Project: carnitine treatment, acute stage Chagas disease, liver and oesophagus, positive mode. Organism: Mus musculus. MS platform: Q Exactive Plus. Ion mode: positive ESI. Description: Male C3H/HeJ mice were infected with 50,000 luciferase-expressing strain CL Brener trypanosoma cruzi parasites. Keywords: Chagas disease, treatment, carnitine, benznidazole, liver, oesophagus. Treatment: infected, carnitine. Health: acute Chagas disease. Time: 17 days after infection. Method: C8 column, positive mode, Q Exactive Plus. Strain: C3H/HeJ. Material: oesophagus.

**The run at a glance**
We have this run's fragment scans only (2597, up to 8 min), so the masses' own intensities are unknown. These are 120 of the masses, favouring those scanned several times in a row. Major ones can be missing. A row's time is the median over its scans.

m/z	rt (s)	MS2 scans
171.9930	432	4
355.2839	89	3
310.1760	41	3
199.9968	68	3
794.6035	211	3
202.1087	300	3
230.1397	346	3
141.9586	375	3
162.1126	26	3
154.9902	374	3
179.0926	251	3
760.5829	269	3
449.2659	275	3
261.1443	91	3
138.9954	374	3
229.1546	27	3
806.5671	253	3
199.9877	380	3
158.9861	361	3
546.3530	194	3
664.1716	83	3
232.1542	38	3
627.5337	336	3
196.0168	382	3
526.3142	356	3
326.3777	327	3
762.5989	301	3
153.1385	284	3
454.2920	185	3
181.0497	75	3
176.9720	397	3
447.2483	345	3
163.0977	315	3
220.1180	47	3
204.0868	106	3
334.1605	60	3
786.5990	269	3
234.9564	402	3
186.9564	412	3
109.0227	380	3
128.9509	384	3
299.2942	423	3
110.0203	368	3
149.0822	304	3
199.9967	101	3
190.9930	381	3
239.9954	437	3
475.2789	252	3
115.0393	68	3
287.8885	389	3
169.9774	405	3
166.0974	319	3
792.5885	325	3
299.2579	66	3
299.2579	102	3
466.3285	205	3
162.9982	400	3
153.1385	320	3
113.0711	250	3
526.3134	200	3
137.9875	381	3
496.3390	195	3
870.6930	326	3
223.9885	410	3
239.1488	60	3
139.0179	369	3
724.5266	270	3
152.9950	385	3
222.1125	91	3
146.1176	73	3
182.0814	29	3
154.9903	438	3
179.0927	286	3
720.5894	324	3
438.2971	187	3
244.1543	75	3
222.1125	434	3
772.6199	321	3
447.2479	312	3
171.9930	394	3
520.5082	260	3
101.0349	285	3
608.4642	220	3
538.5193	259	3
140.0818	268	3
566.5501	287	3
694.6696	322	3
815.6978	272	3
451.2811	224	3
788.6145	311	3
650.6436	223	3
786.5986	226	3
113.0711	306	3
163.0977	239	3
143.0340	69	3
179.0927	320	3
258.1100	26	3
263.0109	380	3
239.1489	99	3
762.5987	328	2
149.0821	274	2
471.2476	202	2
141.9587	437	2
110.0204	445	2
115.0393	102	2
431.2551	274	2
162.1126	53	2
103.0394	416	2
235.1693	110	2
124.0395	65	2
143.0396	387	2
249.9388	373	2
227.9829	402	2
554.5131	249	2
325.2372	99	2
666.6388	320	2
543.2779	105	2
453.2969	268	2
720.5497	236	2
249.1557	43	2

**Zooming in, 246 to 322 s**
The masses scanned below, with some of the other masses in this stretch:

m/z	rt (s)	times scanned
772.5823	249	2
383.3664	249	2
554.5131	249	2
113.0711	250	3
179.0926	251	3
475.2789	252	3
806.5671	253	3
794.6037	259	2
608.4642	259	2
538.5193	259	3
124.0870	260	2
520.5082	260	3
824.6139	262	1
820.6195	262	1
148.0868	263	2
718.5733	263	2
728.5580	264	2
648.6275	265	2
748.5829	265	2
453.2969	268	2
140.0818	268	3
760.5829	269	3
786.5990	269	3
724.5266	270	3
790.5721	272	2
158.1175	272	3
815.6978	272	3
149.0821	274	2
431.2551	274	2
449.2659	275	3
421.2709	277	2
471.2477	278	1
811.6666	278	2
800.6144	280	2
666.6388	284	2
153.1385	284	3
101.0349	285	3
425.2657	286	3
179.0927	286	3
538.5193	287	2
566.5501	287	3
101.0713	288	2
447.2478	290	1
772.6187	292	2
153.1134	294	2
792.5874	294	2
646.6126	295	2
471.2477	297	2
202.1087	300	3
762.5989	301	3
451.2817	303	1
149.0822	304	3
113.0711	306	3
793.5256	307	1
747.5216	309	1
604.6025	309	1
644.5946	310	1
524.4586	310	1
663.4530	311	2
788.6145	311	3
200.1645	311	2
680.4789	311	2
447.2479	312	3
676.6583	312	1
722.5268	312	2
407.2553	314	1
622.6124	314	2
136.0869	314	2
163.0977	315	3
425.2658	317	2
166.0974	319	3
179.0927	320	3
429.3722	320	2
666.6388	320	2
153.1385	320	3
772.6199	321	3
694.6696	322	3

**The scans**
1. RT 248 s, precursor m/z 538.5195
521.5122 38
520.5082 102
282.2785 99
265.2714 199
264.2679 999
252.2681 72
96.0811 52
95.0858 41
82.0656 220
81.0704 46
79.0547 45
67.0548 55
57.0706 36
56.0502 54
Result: The fragments point to ceramide: Cer 18:1;O2/16:0, C34H67NO3, [M+H]+.
Annotated peaks: 56.0502 C3H6N+ | 67.0548 C5H7+ | 79.0547 C6H7+ | 81.0704 C6H9+ | 82.0656 C5H8N+ | 95.0858 C7H11+ | 96.0811 C6H10N+ | 252.2681 C17H34N+ | 264.2679 C18H34N+ | 282.2785 C18H36NO+ | 520.5082 C34H66NO2+ (loss of H2O)

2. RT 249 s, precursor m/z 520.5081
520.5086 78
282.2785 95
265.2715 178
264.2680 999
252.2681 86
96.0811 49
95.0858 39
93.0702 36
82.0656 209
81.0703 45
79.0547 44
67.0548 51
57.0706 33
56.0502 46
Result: Comes out with scan 1, and together they fit one molecule, C34H67NO3, as [M+H]+ there and [M+H-H2O]+ here. Fragments are those of a ceramide. Mass fits Cer 18:1;O2/16:0, C34H67NO3, as [M+H-H2O]+.
Annotated peaks: 56.0502 C3H6N+ | 67.0548 C5H7+ | 79.0547 C6H7+ | 81.0703 C6H9+ | 82.0656 C5H8N+ | 96.0811 C6H10N+ | 252.2681 C17H34N+ | 264.2680 C18H34N+ | 282.2785 C18H36NO+ | 520.5086 C34H66NO2+ (precursor)

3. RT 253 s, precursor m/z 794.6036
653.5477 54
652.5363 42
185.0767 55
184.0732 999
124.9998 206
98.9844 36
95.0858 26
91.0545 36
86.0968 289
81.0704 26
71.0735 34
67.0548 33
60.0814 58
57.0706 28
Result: [M+H]+ of PC O-38:5, C46H84NO7P (rule-based lipid annotation). Sum composition; the individual chains are not resolved.
Annotated peaks: 60.0814 C3H10N+ | 86.0968 C5H12N+ | 124.9998 C2H6O4P+ | 184.0732 C5H15NO4P+ | 653.5477 C36H78O7P+

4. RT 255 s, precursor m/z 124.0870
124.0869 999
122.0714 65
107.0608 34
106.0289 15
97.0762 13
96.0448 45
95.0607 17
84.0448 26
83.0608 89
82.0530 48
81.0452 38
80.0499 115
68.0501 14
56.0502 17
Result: The ion is C6H10N3+. (p = 1.00). Class: Diazines.
Annotated peaks: 56.0502 C3H6N+ (loss of C3H4N2) | 68.0501 C4H6N+ (loss of C2H4N2) | 80.0499 C5H6N+ (loss of CH4N2) | 81.0452 C4H5N2+ (loss of C2H5N) | 83.0608 C4H7N2+ (loss of C2H3N) | 95.0607 C5H7N2+ (loss of CH3N) | 97.0762 C5H9N2+ (loss of HCN) | 107.0608 C6H7N2+ (loss of NH3) | 124.0869 C6H10N3+ (precursor)

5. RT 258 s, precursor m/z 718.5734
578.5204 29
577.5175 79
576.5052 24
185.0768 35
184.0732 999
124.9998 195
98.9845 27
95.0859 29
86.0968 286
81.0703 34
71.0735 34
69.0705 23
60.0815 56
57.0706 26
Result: [M+H]+ of PC O-32:1, C40H80NO7P (rule-based lipid annotation). Sum composition; the individual chains are not resolved.
Annotated peaks: 60.0815 C3H10N+ | 86.0968 C5H12N+ | 124.9998 C2H6O4P+ | 184.0732 C5H15NO4P+ | 577.5175 C37H69O4+

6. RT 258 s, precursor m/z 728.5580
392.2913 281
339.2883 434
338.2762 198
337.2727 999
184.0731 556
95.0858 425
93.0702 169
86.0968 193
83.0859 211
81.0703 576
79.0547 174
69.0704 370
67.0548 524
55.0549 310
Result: The ion is C41H79NO7P+. (p = 0.94). Class: Glycerophospholipids.
Annotated peaks: 55.0549 C4H7+ | 67.0548 C5H7+ | 69.0704 C5H9+ | 79.0547 C6H7+ | 81.0703 C6H9+ | 83.0859 C6H11+ | 86.0968 C5H12N+ | 93.0702 C7H9+ | 95.0858 C7H11+ | 184.0731 C5H15NO4P+ | 337.2727 C21H37O3+ | 339.2883 C21H39O3+ | 392.2913 C20H43NO4P+

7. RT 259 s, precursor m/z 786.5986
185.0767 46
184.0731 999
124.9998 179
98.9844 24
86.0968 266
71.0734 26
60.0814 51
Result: [M+H]+ of PC 36:2, C44H84NO8P (rule-based lipid annotation).
Annotated peaks: 60.0814 C3H10N+ | 86.0968 C5H12N+ | 124.9998 C2H6O4P+ | 184.0731 C5H15NO4P+

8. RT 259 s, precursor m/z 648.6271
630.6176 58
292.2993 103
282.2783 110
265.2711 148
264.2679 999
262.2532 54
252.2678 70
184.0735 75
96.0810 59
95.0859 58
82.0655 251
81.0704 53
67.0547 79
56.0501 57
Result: The fragments point to ceramide: Cer 18:1;O2/24:1, C42H81NO3, [M+H]+.
Annotated peaks: 56.0501 C3H6N+ | 67.0547 C5H7+ | 81.0704 C6H9+ | 82.0655 C5H8N+ | 95.0859 C7H11+ | 96.0810 C6H10N+ | 252.2678 C17H34N+ | 262.2532 C18H32N+ | 264.2679 C18H34N+ | 282.2783 C18H36NO+ | 292.2993 C20H38N+ | 630.6176 C42H80NO2+ (loss of H2O)

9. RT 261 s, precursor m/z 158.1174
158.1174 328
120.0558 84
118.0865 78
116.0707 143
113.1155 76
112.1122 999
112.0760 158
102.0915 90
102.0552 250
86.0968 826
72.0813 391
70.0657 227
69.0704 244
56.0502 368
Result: C8H16NO2+; most likely C8H15NO2 as [M+H]+. No structure assigned. (p = 0.86).
Annotated peaks: 56.0502 C3H6N+ | 69.0704 C5H9+ (loss of C3H7NO2) | 70.0657 C4H8N+ (loss of C4H8O2) | 72.0813 C4H10N+ (loss of C4H6O2) | 86.0968 C5H12N+ (loss of C3H4O2) | 102.0552 C4H8NO2+ (loss of C4H8) | 102.0915 C5H12NO+ (loss of C3H4O) | 112.0760 C6H10NO+ (loss of C2H6O) | 112.1122 C7H14N+ (loss of CH2O2) | 116.0707 C5H10NO2+ (loss of C3H6) | 118.0865 C5H12NO2+ (loss of C3H4) | 158.1174 C8H16NO2+ (precursor)
Ranked candidates for C8H15NO2 [M+H]+: 2-(ethenylamino)-4-methylpentanoic acid, C=CNC(CC(C)C)C(=O)O: 0.13 | 2-methyl-4-(2-methylpropyl)-1,3-oxazolidin-5-one, CC(C)CC1NC(C)OC1=O: 0.04 | something else: 0.83

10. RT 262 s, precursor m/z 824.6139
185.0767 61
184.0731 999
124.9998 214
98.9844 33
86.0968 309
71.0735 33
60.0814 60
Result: The ion is C47H87NO8P+. (p = 0.99). Class: Glycerophospholipids.
Annotated peaks: 60.0814 C3H10N+ | 86.0968 C5H12N+ | 124.9998 C2H6O4P+ | 184.0731 C5H15NO4P+

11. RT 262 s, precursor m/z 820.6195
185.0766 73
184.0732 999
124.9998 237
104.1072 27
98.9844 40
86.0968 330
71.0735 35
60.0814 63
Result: [M+H]+ of PC O-40:6, C48H86NO7P (rule-based lipid annotation). Only the total of carbons and double bonds is known.
Annotated peaks: 60.0814 C3H10N+ | 86.0968 C5H12N+ | 98.9844 H4O4P+ | 124.9998 C2H6O4P+ | 184.0732 C5H15NO4P+

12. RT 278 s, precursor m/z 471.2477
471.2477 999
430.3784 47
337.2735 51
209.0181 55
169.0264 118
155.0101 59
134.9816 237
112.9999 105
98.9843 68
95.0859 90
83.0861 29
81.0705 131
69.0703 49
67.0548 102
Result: C22H41NaO7P+; most likely C22H41O7P as [M+Na]+. No structure assigned. (p = 0.85).
Annotated peaks: 67.0548 C5H7+ | 69.0703 C5H9+ | 81.0705 C6H9+ | 83.0861 C6H11+ | 95.0859 C7H11+ | 134.9816 CH5NaO4P+ | 209.0181 C4H11NaO6P+ | 471.2477 C22H41NaO7P+ (precursor)
Ranked candidates for C22H41O7P [M+Na]+: CCCCCC=CCC=CCCCCCCCC(=O)OCC(O)COP(=O)(O)OC: 0.53 | CCCCCC=CCC=CCCCCCCCC(=O)OC(CO)COP(=O)(O)OC (in silico): 0.04 | something else: 0.43

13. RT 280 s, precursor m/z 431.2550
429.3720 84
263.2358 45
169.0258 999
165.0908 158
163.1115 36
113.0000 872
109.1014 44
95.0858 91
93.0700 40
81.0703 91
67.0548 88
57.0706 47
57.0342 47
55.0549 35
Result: Appears at about the same time as scan 12, and the two masses fit one molecule, C22H41O7P, as [M+Na]+ there and [M+H-H2O]+ here. Without that clue: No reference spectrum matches. Formula candidates: C22H40O6P+ 0.65; C24H40KO4+ 0.14; C27H36NaO3+ 0.09. The first would be C22H39O6P as [M+H]+. Under C22H40O6P+: peaks explained: 169.0258 C4H10O5P+, 165.0908 C10H13O2+, 113.0000 CH6O4P+, 109.1014 C8H13+, 95.0858 C7H11+, 93.0700 C7H9+, 81.0703 C6H9+, 67.0548 C5H7+, 57.0706 C4H9+, 57.0342 C3H5O+.

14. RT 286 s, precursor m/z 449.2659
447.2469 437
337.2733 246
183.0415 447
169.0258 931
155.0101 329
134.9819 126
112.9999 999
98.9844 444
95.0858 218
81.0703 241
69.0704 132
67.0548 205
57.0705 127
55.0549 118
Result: Appears at about the same time as scan 12, and the two masses fit one molecule, C22H41O7P, as [M+Na]+ there and [M+H]+ here. Tentatively CCCCCC=CCC=CCCCCCCCC(=O)OCC(O)COP(=O)(O)OC or a related isomer (C22H41O7P, [M+H]+). (p = 0.51).
Annotated peaks: 55.0549 C4H7+ | 57.0705 C4H9+ | 67.0548 C5H7+ | 69.0704 C5H9+ | 81.0703 C6H9+ | 95.0858 C7H11+ | 98.9844 H4O4P+ | 112.9999 CH6O4P+ | 155.0101 C3H8O5P+ | 169.0258 C4H10O5P+ | 183.0415 C5H12O5P+ | 337.2733 C21H37O3+
Ranked candidates for C22H41O7P [M+H]+: CCCCCC=CCC=CCCCCCCCC(=O)OCC(O)COP(=O)(O)OC: 0.26 | CCCCCC=CCC=CCCCCCCCC(=O)OC(CO)COP(=O)(O)OC (in silico): 0.05 | something else: 0.69

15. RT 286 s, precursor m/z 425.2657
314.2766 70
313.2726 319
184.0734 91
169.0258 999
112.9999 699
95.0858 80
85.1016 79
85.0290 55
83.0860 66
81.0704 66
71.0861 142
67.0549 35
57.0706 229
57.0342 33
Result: Tentatively CCCCCCCCCCCCCCCC(=O)OCC(O)COP(=O)(O)OC or a related isomer (C20H41O7P, [M+H]+). (p = 0.68). Class: Glycerophospholipids.
Annotated peaks: 57.0706 C4H9+ | 71.0861 C5H11+ | 81.0704 C6H9+ | 83.0860 C6H11+ | 85.0290 C4H5O2+ | 85.1016 C6H13+ | 95.0858 C7H11+ | 112.9999 CH6O4P+ | 169.0258 C4H10O5P+

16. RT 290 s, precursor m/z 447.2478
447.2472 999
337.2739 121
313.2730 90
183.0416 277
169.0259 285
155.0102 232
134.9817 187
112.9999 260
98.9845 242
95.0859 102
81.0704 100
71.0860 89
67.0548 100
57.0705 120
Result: Tentatively CCCCCCCCCCCCCCCC(=O)OCC(O)COP(=O)(O)OC or a related isomer (C20H41O7P, [M+Na]+). (p = 0.52).
Annotated peaks: 57.0705 C4H9+ | 67.0548 C5H7+ | 71.0860 C5H11+ | 81.0704 C6H9+ | 95.0859 C7H11+ | 134.9817 CH5NaO4P+ | 313.2730 C19H37O3+ | 447.2472 C20H41NaO7P+ (precursor)
Ranked candidates for C20H41O7P [M+Na]+: CCCCCCCCCCCCCCCC(=O)OCC(O)COP(=O)(O)OC: 0.47 | something else: 0.53

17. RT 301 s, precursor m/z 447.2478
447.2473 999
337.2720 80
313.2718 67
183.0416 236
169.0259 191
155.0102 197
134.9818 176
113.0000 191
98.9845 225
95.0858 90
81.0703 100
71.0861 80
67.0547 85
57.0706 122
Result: Tentatively CCCCCCCCCCCCCCCC(=O)OCC(O)COP(=O)(O)OC or a related isomer (C20H41O7P, [M+Na]+). (p = 0.52). Class: Glycerophospholipids.
Annotated peaks: 57.0706 C4H9+ | 67.0547 C5H7+ | 71.0861 C5H11+ | 81.0703 C6H9+ | 95.0858 C7H11+ | 134.9818 CH5NaO4P+ | 337.2720 C19H38NaO3+ | 447.2473 C20H41NaO7P+ (precursor)
Ranked candidates for C20H41O7P [M+Na]+: CCCCCCCCCCCCCCCC(=O)OCC(O)COP(=O)(O)OC: 0.47 | something else: 0.53

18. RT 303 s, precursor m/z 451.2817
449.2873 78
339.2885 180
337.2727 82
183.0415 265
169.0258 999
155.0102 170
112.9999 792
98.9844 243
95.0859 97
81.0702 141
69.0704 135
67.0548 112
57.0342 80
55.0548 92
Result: Tentatively CCCCCCCCC=CCCCCCCCC(=O)OCC(O)COP(=O)(O)OC or a related isomer (C22H43O7P, [M+H]+). (p = 0.52). Class: Glycerophospholipids.
Annotated peaks: 55.0548 C4H7+ | 57.0342 C3H5O+ | 67.0548 C5H7+ | 69.0704 C5H9+ | 81.0702 C6H9+ | 95.0859 C7H11+ | 98.9844 H4O4P+ | 112.9999 CH6O4P+ | 155.0102 C3H8O5P+ | 169.0258 C4H10O5P+ | 183.0415 C5H12O5P+ | 337.2727 C21H37O3+ | 339.2885 C21H39O3+
Ranked candidates for C22H43O7P [M+H]+: CCCCCCCCC=CCCCCCCCC(=O)OCC(O)COP(=O)(O)OC: 0.30 | CCCCCCCCC=CCCCCCCCC(=O)OC(CO)COP(=O)(O)OC: 0.07 | something else: 0.63

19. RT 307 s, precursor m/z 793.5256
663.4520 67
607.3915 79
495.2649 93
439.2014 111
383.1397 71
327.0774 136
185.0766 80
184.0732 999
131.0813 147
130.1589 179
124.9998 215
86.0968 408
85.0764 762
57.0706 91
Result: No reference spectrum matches. No formula scored well. By mass alone: 131.0813 C5H11N2O2+, 130.1589 C8H20N+, 86.0968 C5H12N+, 85.0764 C4H9N2+, 57.0706 C4H9+.

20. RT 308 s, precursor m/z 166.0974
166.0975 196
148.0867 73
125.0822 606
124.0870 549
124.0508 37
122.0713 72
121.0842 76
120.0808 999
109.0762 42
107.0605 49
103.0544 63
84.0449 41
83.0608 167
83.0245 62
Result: C8H12N3O+; most likely C8H11N3O as [M+H]+. No structure assigned.

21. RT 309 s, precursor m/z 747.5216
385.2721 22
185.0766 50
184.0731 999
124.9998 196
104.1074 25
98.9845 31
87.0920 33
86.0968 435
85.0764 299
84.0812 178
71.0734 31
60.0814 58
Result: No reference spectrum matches. No formula scored well. By mass alone: 86.0968 C5H12N+, 85.0764 C4H9N2+, 84.0812 C5H10N+, 60.0814 C3H10N+.

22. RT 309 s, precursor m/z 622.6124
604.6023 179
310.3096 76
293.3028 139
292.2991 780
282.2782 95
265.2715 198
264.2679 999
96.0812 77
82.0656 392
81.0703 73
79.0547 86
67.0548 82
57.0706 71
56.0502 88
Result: Fragments are those of a ceramide. Mass fits Cer 40:1;O2, C40H79NO3, as [M+H]+. Only the total of carbons and double bonds is known.
Annotated peaks: 56.0502 C3H6N+ | 57.0706 C4H9+ | 67.0548 C5H7+ | 79.0547 C6H7+ | 81.0703 C6H9+ | 82.0656 C5H8N+ | 96.0812 C6H10N+ | 264.2679 C18H34N+ | 282.2782 C18H36NO+ | 292.2991 C20H38N+ | 310.3096 C20H40NO+ | 604.6023 C40H78NO2+ (loss of H2O)

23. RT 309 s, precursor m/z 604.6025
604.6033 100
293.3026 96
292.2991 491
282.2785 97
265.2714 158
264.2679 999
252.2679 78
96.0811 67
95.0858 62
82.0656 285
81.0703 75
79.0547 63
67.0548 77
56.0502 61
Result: Elutes with scan 22, and the two masses fit one molecule, C40H79NO3, as [M+H]+ there and [M+H-H2O]+ here. So this ion is probably C40H78NO2+.
Annotated peaks: 56.0502 C3H6N+ | 67.0548 C5H7+ | 79.0547 C6H7+ | 81.0703 C6H9+ | 82.0656 C5H8N+ | 95.0858 C7H11+ | 96.0811 C6H10N+ | 252.2679 C17H34N+ | 264.2679 C18H34N+ | 282.2785 C18H36NO+ | 292.2991 C20H38N+ | 604.6033 C40H78NO2+ (precursor)

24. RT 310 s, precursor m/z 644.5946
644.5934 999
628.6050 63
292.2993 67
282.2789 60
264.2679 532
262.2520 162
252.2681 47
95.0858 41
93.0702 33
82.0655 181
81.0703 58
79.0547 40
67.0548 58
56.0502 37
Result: Appears at about the same time as scan 22, and together they fit one molecule, C40H79NO3, as [M+H]+ there and [M+Na]+ here. A weak lead: Cer 40:1;O2, C40H79NO3, [M+Na]+. (p = 0.56).
Annotated peaks: 56.0502 C3H6N+ | 67.0548 C5H7+ | 79.0547 C6H7+ | 81.0703 C6H9+ | 82.0655 C5H8N+ | 93.0702 C7H9+ | 95.0858 C7H11+ | 252.2681 C17H34N+ | 282.2789 C18H36NO+ | 644.5934 C40H79NNaO3+ (precursor)

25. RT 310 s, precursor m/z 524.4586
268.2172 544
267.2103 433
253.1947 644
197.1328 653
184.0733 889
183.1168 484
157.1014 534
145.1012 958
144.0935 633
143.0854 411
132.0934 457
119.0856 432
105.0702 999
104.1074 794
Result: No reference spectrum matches. No formula scored well. By mass alone: 157.1014 C12H13+, 145.1012 C11H13+, 143.0854 C11H11+, 119.0856 C9H11+, 105.0702 C8H9+, 104.1074 C5H14NO+.

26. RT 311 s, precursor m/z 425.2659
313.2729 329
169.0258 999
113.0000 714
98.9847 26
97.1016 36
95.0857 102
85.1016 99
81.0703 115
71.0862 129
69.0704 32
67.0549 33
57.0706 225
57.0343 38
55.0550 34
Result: Tentatively CCCCCCCCCCCCCCCC(=O)OCC(O)COP(=O)(O)OC or a related isomer (C20H41O7P, [M+H]+). (p = 0.68). Class: Glycerophospholipids.
Annotated peaks: 57.0706 C4H9+ | 71.0862 C5H11+ | 81.0703 C6H9+ | 85.1016 C6H13+ | 95.0857 C7H11+ | 113.0000 CH6O4P+ | 169.0258 C4H10O5P+ | 313.2729 C19H37O3+

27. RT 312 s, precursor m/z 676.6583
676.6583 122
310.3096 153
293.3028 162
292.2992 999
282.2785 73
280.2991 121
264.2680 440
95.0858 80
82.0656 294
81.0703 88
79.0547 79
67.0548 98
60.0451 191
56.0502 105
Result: ceramide; Cer 44:2;O2; C44H85NO3; [M+H]+.
Annotated peaks: 56.0502 C3H6N+ | 60.0451 C2H6NO+ | 67.0548 C5H7+ | 79.0547 C6H7+ | 81.0703 C6H9+ | 82.0656 C5H8N+ | 95.0858 C7H11+ | 264.2680 C18H34N+ | 280.2991 C19H38N+ | 282.2785 C18H36NO+ | 292.2992 C20H38N+ | 310.3096 C20H40NO+ | 676.6583 C44H86NO3+ (precursor)

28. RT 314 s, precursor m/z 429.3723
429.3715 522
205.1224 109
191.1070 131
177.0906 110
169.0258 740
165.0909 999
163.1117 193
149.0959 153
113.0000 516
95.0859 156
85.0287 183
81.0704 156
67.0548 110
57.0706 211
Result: The ion is C29H49O2+. (p = 0.96). Class: Prenol lipids. This scan alone may not settle the call.
Annotated peaks: 57.0706 C4H9+ | 67.0548 C5H7+ | 81.0704 C6H9+ | 85.0287 C4H5O2+ | 95.0859 C7H11+ | 149.0959 C10H13O+ | 163.1117 C11H15O+ | 165.0909 C10H13O2+ | 177.0906 C11H13O2+ | 191.1070 C12H15O2+ | 205.1224 C13H17O2+ | 429.3715 C29H49O2+ (precursor)
Ranked candidates for C29H48O2 [M+H]+: Cc1c(C)c2c(c(C)c1O)CCC(C)(C=CCC(C)CCCC(C)CCCC(C)C)O2: 0.23 | something else: 0.77

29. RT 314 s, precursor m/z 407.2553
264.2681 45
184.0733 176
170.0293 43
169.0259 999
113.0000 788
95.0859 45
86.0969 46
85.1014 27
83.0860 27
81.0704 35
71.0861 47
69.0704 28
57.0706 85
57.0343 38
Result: This mass peaks at the same time as that of scan 17, and the two masses fit one molecule, C20H41O7P, as [M+Na]+ there and [M+H-H2O]+ here. The ion is then C20H40O6P+.
Annotated peaks: 57.0706 C4H9+ | 71.0861 C5H11+ | 95.0859 C7H11+ | 113.0000 CH6O4P+ | 169.0259 C4H10O5P+
Ranked candidates: CCCCCCCCCCCCCCCC(=O)OCC1COP(=O)(OC)O1 as [M+H]+ (in silico): 0.16 | CCCCCCCCCCCCCCCC(=O)OCC(O)COP(=O)(O)OC as [M+H-H2O]+: 0.09 | something else: 0.75

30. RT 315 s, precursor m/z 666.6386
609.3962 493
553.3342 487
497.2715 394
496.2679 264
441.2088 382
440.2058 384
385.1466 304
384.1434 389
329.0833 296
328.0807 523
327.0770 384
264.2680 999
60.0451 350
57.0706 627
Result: C42H84NO4+; most likely C42H83NO4 as [M+H]+. No structure assigned. Some main peaks are unassigned, so the spectrum may be mixed.

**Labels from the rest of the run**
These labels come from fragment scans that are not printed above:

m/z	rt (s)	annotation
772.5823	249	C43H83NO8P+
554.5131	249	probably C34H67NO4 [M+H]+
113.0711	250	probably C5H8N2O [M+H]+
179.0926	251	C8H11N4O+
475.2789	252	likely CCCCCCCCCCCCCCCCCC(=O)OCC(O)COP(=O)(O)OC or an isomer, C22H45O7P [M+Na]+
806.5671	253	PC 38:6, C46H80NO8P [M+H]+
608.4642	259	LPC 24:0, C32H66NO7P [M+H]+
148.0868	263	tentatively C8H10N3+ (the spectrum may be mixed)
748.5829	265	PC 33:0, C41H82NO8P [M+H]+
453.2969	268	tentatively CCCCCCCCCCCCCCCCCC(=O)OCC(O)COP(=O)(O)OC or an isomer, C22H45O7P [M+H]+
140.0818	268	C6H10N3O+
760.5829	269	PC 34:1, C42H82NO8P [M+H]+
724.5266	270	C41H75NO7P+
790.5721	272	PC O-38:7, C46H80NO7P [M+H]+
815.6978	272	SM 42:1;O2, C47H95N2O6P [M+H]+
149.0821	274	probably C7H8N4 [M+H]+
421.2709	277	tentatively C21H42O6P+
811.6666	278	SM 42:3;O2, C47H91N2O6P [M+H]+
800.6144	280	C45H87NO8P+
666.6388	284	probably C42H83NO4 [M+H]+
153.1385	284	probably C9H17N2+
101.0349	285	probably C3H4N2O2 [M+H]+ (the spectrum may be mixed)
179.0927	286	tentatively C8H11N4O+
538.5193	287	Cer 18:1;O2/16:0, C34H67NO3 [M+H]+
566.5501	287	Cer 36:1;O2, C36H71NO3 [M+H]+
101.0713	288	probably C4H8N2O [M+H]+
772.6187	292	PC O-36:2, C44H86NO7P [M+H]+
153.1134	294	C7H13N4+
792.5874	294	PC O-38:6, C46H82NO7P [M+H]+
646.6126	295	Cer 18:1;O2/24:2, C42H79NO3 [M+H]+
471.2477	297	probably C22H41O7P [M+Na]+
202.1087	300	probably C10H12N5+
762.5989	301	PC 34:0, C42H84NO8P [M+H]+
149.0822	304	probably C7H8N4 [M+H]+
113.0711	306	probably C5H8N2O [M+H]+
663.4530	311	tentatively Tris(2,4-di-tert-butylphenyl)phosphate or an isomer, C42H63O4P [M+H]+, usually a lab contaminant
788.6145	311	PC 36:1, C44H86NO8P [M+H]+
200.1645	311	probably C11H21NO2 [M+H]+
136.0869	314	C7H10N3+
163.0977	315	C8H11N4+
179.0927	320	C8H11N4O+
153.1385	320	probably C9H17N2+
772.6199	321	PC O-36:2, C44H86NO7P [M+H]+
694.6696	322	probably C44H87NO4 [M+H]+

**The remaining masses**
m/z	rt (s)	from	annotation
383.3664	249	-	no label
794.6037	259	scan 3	PC O-38:5, C46H84NO7P [M+H]+
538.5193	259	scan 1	Cer 18:1;O2/16:0, C34H67NO3 [M+H]+
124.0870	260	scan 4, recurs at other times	C6H10N3+ (perhaps background, or a peak's tail)
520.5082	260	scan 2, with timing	probably [M+H-H2O]+ of the molecule that gives 538.5193 (Cer 18:1;O2/16:0)
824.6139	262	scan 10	C47H87NO8P+
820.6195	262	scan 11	PC O-40:6, C48H86NO7P [M+H]+
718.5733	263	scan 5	PC O-32:1, C40H80NO7P [M+H]+
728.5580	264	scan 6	C41H79NO7P+
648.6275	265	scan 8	Cer 18:1;O2/24:1, C42H81NO3 [M+H]+
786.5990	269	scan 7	PC 36:2, C44H84NO8P [M+H]+
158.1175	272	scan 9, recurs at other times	probably C8H15NO2 [M+H]+ (perhaps background, or a peak's tail)
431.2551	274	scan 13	no label
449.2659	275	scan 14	tentatively CCCCCC=CCC=CCCCCCCCC(=O)OCC(O)COP(=O)(O)OC or an isomer, C22H41O7P [M+H]+
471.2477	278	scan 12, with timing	probably [M+Na]+ of the molecule that gives 449.2659 (tentatively CCCCCC=CCC=CCCCCCCCC(=O)OCC(O)COP(=O)(O)OC or an isomer)
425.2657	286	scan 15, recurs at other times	tentatively CCCCCCCCCCCCCCCC(=O)OCC(O)COP(=O)(O)OC or an isomer, C20H41O7P [M+H]+ (perhaps background, or a peak's tail)
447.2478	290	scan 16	tentatively CCCCCCCCCCCCCCCC(=O)OCC(O)COP(=O)(O)OC or an isomer, C20H41O7P [M+Na]+
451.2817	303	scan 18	tentatively CCCCCCCCC=CCCCCCCCC(=O)OCC(O)COP(=O)(O)OC or an isomer, C22H43O7P [M+H]+
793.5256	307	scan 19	no label
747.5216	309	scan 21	no label
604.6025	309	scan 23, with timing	probably [M+H-H2O]+ of the molecule that gives 622.6124 (Cer 40:1;O2)
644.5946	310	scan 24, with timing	probably [M+Na]+ of the molecule that gives 622.6124 (Cer 40:1;O2)
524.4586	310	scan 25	no label
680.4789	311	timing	probably [M+NH4]+ of the molecule that gives 663.4530 (tentatively Tris(2,4-di-tert-butylphenyl)phosphate or an isomer), usually a lab contaminant
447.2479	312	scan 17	tentatively CCCCCCCCCCCCCCCC(=O)OCC(O)COP(=O)(O)OC or an isomer, C20H41O7P [M+Na]+
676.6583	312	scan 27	Cer 44:2;O2, C44H85NO3 [M+H]+
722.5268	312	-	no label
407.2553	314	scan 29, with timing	probably [M+H-H2O]+ of the molecule that gives 447.2479 (tentatively CCCCCCCCCCCCCCCC(=O)OCC(O)COP(=O)(O)OC or an isomer)
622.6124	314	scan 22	Cer 40:1;O2, C40H79NO3 [M+H]+
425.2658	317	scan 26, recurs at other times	tentatively CCCCCCCCCCCCCCCC(=O)OCC(O)COP(=O)(O)OC or an isomer, C20H41O7P [M+H]+ (perhaps background, or a peak's tail)
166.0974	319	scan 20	probably C8H11N3O [M+H]+
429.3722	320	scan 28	probably C29H49O2+
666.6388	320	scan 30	probably C42H83NO4 [M+H]+ (the spectrum may be mixed)

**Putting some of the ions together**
- At 259 s, 2 masses probably come from one molecule, Cer 18:1;O2/16:0 (C34H67NO3): 538.5193 [M+H]+ and 520.5082 [M+H-H2O]+.
- At 275 s, 2 masses probably come from one molecule, tentatively CCCCCC=CCC=CCCCCCCCC(=O)OCC(O)COP(=O)(O)OC or an isomer (C22H41O7P): 449.2659 [M+H]+ and 471.2477 [M+Na]+.
- At 311 s, 2 masses probably come from one molecule, tentatively Tris(2,4-di-tert-butylphenyl)phosphate or an isomer (C42H63O4P), usually a lab contaminant: 663.4530 [M+H]+ and 680.4789 [M+NH4]+.
- At 312 s, 2 masses probably come from one molecule, tentatively CCCCCCCCCCCCCCCC(=O)OCC(O)COP(=O)(O)OC or an isomer (C20H41O7P): 447.2479 [M+Na]+ and 407.2553 [M+H-H2O]+.
- At 314 s, 3 masses probably come from one molecule, Cer 40:1;O2 (C40H79NO3): 622.6124 [M+H]+, 644.5946 [M+Na]+ and 604.6025 [M+H-H2O]+.